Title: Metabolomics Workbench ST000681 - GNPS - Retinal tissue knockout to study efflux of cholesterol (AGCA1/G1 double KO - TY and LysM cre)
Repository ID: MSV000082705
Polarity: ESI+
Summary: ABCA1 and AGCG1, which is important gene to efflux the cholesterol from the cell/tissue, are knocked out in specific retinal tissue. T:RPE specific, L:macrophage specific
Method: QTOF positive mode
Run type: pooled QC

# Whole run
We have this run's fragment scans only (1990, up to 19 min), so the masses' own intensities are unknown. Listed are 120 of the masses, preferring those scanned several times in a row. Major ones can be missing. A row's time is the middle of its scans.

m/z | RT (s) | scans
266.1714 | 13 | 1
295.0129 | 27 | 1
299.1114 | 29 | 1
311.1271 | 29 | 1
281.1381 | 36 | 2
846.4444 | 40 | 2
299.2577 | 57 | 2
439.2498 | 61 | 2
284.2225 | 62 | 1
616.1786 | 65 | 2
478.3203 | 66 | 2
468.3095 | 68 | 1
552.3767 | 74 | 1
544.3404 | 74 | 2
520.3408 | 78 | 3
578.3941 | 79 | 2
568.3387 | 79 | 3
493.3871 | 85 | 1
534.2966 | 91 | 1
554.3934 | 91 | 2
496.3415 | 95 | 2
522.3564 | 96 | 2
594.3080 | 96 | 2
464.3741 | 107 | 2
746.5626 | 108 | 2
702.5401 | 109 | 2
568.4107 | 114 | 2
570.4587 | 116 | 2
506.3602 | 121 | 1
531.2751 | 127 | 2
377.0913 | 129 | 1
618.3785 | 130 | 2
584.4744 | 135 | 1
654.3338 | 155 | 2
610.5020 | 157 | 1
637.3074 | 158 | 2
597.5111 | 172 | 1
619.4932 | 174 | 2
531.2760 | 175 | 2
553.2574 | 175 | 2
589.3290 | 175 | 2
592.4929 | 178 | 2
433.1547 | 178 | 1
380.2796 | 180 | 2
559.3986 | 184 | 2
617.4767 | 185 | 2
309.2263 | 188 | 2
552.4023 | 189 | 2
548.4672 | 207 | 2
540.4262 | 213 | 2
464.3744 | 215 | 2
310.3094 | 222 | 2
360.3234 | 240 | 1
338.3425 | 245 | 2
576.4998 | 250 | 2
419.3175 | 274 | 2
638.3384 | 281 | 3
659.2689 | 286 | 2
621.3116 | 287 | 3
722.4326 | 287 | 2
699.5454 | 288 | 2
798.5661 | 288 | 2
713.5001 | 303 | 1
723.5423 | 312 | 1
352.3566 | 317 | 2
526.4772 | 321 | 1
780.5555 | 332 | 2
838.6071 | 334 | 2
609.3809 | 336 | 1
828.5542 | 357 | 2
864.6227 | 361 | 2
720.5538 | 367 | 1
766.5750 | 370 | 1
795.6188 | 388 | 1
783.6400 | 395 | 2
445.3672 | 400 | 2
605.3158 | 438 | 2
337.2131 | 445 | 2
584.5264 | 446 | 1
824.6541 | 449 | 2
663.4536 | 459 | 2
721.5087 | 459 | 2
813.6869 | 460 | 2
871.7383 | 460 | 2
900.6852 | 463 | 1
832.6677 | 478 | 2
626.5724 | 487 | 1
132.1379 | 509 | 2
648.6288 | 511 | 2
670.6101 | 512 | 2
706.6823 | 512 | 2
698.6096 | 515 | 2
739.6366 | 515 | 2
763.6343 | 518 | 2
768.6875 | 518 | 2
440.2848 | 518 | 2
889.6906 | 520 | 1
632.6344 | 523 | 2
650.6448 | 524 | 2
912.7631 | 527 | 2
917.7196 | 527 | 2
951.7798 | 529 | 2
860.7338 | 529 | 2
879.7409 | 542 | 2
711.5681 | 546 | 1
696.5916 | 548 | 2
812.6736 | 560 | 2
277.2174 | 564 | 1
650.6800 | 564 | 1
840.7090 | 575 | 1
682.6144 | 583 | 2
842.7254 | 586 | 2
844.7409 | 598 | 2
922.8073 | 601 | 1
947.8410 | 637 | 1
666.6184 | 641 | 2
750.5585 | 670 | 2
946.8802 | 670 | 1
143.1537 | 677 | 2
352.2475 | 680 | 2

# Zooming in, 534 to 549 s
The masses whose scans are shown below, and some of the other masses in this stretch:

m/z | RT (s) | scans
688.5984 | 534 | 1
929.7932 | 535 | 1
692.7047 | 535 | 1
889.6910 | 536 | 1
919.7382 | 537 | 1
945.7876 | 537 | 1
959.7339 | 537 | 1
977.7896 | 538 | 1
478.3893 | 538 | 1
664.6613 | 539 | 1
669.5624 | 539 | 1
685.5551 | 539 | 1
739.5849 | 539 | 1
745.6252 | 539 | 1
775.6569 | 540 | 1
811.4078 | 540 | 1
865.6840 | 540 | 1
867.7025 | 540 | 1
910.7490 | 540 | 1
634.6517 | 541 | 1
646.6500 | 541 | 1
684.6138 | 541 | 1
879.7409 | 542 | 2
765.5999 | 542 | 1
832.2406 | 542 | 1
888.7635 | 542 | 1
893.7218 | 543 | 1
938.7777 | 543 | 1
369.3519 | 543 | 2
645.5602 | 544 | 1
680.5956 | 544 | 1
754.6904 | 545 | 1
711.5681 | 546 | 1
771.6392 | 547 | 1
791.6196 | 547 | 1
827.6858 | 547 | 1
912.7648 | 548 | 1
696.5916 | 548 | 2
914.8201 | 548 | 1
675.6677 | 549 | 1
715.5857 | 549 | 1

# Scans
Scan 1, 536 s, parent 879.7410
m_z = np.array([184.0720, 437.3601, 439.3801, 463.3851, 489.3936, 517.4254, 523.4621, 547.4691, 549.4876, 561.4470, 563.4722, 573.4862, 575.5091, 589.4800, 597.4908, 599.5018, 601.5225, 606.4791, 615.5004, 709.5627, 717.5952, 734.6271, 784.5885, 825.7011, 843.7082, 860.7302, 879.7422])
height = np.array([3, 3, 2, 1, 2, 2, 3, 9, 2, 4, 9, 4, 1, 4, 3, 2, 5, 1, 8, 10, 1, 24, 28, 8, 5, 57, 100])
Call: Best ion formula, uncertain: C57H99O6+. This scan alone may not settle the call.

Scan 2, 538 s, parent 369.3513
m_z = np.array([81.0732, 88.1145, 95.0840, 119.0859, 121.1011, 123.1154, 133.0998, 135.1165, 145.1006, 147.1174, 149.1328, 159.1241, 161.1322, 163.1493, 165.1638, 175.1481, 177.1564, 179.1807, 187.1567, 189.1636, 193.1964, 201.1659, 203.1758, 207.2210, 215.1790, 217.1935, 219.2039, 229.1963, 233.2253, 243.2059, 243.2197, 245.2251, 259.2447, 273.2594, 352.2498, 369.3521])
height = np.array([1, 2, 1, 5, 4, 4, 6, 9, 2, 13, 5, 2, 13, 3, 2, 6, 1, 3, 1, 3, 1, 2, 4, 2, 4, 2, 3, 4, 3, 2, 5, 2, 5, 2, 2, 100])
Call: Ion formula C27H45+; adduct and structure open.
Annotated peaks: 119.0859 C9H11+; 121.1011 C9H13+; 135.1165 C10H15+; 145.1006 C11H13+; 147.1174 C11H15+; 149.1328 C11H17+; 161.1322 C12H17+; 165.1638 C12H21+; 175.1481 C13H19+; 189.1636 C14H21+; 215.1790 C16H23+; 217.1935 C16H25+; 233.2253 C17H29+; 245.2251 C18H29+; 369.3521 C27H45+ (precursor)

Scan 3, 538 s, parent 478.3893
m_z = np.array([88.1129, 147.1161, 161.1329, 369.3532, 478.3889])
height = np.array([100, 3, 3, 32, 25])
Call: Best ion formula, uncertain: C29H52NO4+. Likely class: Steroids and steroid derivatives.
Annotated peaks: 88.1129 C5H14N+; 369.3532 C27H45+; 478.3889 C29H52NO4+ (precursor)

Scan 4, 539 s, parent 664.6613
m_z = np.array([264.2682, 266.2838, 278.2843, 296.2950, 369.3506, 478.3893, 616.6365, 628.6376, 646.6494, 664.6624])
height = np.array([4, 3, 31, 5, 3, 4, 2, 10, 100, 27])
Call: Ion formula C43H86NO3+; adduct and structure open. Likely class: Sphingolipids.
Annotated peaks: 264.2682 C18H34N+; 278.2843 C19H36N+; 296.2950 C19H38NO+; 628.6376 C43H82NO+ (2 H2O lost); 646.6494 C43H84NO2+ (H2O lost); 664.6624 C43H86NO3+ (precursor)

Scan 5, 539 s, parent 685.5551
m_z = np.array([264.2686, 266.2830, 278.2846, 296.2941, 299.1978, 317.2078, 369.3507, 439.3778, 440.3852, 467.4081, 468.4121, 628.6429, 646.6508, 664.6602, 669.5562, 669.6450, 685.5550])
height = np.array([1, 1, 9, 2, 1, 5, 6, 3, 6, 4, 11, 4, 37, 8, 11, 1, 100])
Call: Best ion formula, uncertain: C45H74NaO3+. Another ion of the same compound would help confirm this.

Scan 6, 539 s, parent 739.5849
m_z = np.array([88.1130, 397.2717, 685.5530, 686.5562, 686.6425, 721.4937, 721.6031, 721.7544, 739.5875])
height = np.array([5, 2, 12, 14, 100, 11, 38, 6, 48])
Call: Ion formula C45H80NaO6+; adduct and structure open. Another ion of the same compound would help confirm this. Much of the strong signal is not assigned to this ion.

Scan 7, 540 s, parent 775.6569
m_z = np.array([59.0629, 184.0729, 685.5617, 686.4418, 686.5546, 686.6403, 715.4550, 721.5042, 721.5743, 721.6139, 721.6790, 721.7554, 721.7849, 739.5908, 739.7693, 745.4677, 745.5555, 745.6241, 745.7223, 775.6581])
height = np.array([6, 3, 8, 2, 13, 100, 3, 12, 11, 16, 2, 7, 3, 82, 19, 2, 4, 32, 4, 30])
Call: Best ion formula, uncertain: C47H87N2O6+. Another ion of the same compound would help confirm this.

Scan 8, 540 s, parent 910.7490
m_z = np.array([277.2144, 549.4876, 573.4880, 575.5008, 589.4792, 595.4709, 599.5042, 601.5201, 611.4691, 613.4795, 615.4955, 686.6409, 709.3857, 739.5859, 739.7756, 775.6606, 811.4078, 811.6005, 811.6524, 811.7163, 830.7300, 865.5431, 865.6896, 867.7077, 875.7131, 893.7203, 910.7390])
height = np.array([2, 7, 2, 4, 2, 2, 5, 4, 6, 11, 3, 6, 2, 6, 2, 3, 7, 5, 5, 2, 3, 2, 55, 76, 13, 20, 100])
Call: Ion formula C55H101NNaO7+; adduct and structure open. Another ion of the same compound would help confirm this.
Annotated peaks: 599.5042 C39H67O4+; 601.5201 C39H69O4+; 739.5859 C45H80NaO6+; 865.6896 C53H94NaO7+ (C2H7N lost); 867.7077 C53H96NaO7+ (C2H5N lost); 893.7203 C55H98NaO7+ (NH3 lost); 910.7390 C55H101NNaO7+ (precursor)

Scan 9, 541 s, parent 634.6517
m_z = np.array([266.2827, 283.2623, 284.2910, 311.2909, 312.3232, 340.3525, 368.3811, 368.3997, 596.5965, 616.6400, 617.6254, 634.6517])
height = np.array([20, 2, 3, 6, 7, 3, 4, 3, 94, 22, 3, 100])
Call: Best ion formula, uncertain: C42H84NO2+.

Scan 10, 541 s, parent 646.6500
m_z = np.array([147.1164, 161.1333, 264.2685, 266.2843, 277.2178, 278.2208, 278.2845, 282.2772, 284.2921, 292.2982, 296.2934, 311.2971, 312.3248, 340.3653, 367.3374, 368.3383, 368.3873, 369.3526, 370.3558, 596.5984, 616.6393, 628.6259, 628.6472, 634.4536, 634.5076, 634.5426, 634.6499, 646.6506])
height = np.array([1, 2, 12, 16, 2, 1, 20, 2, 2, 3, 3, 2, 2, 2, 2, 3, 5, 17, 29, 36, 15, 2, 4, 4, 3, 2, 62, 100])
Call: Likely formula C43H85NO3 ([M+H-H2O]+, ion C43H84NO2+).
Annotated peaks: 264.2685 C18H34N+; 266.2843 C18H36N+; 278.2845 C19H36N+; 292.2982 C20H38N+; 296.2934 C19H38NO+; 368.3873 C24H50NO+; 616.6393 C42H82NO+ (CH2O lost); 646.6506 C43H84NO2+ (precursor)

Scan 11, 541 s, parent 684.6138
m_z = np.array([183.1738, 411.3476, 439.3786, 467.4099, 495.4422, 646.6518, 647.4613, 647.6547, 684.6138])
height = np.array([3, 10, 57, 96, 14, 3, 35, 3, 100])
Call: Lipid: TG 38:0 (C41H78O6, [M+NH4]+). Sum composition; the individual chains are not resolved.
Annotated peaks: 411.3476 C25H47O4+; 439.3786 C27H51O4+; 467.4099 C29H55O4+; 495.4422 C31H59O4+; 684.6138 C41H82NO6+ (precursor)

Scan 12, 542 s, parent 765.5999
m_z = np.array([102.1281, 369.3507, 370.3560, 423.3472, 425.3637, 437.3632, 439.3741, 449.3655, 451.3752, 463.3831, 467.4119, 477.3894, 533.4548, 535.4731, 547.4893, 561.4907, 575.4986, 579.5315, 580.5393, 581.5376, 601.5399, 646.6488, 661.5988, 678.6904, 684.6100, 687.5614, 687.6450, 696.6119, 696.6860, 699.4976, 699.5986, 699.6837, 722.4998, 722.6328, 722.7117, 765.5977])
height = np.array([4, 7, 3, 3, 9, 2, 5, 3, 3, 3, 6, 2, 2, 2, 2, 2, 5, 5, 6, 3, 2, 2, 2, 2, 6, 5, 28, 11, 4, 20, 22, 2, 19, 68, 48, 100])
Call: Best ion formula, uncertain: C47H82NaO6+. Another ion of the same compound would help confirm this. Much of the strong signal is not assigned to this ion.

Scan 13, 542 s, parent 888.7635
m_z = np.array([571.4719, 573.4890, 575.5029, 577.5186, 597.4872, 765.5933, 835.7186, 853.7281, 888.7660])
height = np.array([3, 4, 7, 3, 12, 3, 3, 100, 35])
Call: Likely formula C55H98O7 ([M+NH4]+, ion C55H102NO7+).
Annotated peaks: 575.5029 C37H67O4+; 853.7281 C55H97O6+ (H2O + NH3 lost); 888.7660 C55H102NO7+ (precursor)

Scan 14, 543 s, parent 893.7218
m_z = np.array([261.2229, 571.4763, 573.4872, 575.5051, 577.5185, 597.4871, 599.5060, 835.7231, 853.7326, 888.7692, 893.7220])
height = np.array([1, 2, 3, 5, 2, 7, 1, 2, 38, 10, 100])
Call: Elutes with scan 13, and together they fit one molecule, C55H98O7, as [M+NH4]+ there and [M+Na]+ here. That would make the ion C55H98NaO7+.

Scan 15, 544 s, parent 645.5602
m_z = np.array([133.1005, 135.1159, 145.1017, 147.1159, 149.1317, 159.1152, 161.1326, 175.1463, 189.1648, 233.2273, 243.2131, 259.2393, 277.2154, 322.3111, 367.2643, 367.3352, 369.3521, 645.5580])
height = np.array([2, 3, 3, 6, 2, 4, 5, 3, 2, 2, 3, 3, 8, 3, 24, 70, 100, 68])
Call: A weak lead: CE 18:4, C45H72O2, [M+H]+.
Annotated peaks: 147.1159 C11H15+; 161.1326 C12H17+; 277.2154 C18H29O2+; 367.2643 C25H35O2+; 367.3352 C27H43+; 369.3521 C27H45+; 645.5580 C45H73O2+ (precursor)

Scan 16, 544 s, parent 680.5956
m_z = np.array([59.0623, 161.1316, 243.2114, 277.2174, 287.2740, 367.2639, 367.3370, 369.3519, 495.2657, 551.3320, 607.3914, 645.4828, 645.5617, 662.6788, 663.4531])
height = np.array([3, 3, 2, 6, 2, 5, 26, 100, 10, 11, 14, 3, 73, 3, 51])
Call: Likely formula C45H74O3 ([M+NH4]+, ion C45H78NO3+).
Annotated peaks: 277.2174 C18H29O2+; 367.2639 C25H35O2+; 367.3370 C27H43+; 369.3519 C27H45+; 645.5617 C45H73O2+ (H2O + NH3 lost)

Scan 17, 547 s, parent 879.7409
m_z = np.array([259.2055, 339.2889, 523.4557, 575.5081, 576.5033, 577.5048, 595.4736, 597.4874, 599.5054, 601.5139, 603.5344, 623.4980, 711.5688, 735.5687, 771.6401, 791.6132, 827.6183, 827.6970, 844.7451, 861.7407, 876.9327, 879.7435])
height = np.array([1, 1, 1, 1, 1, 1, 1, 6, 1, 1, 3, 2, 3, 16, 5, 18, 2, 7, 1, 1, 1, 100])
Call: Best ion formula, uncertain: C57H99O6+. This scan alone may not settle the call.

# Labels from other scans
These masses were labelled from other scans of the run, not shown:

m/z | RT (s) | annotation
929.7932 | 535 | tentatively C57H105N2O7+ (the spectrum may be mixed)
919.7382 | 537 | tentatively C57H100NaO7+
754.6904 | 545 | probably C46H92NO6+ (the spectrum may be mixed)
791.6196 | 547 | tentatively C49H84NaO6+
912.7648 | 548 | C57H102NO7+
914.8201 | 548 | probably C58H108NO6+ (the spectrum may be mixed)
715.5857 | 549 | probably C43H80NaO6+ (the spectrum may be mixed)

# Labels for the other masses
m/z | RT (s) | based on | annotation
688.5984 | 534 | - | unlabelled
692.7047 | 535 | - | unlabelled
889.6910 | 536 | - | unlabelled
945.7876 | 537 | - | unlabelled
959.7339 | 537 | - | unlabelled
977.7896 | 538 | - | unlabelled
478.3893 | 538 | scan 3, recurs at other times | tentatively C29H52NO4+ (perhaps background, or a peak's tail)
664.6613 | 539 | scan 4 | C43H86NO3+
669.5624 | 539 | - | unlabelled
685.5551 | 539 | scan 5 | tentatively C45H74NaO3+
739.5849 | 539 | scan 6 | probably C45H80NaO6+ (the spectrum may be mixed)
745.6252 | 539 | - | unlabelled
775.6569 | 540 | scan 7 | tentatively C47H87N2O6+
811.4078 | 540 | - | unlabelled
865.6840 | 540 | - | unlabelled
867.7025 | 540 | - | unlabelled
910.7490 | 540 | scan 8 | probably C55H101NNaO7+
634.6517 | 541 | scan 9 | tentatively C42H84NO2+
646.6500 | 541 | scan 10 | probably C43H85NO3 [M+H-H2O]+
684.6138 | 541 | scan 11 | TG 38:0, C41H78O6 [M+NH4]+
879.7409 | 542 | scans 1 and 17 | tentatively C57H99O6+
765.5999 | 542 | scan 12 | tentatively C47H82NaO6+ (the spectrum may be mixed)
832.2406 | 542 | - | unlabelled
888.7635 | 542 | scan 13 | probably C55H98O7 [M+NH4]+
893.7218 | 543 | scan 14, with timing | probably [M+Na]+ of the molecule that gives 888.7635 (C55H98O7)
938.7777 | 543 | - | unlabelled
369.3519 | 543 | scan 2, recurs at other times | C27H45+ (perhaps background, or a peak's tail)
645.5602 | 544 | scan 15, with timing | tentatively CE 18:4, C45H72O2 [M+H]+, though it may just be [M+H-H2O]+ of the molecule that gives 680.5956 (C45H74O3)
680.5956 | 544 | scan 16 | probably C45H74O3 [M+NH4]+
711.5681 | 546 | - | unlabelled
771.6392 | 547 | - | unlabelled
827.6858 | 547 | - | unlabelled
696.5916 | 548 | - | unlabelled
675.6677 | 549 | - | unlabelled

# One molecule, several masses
- At 542 s, 2 masses probably come from one molecule, C55H98O7: 888.7635 [M+NH4]+ and 893.7218 [M+Na]+.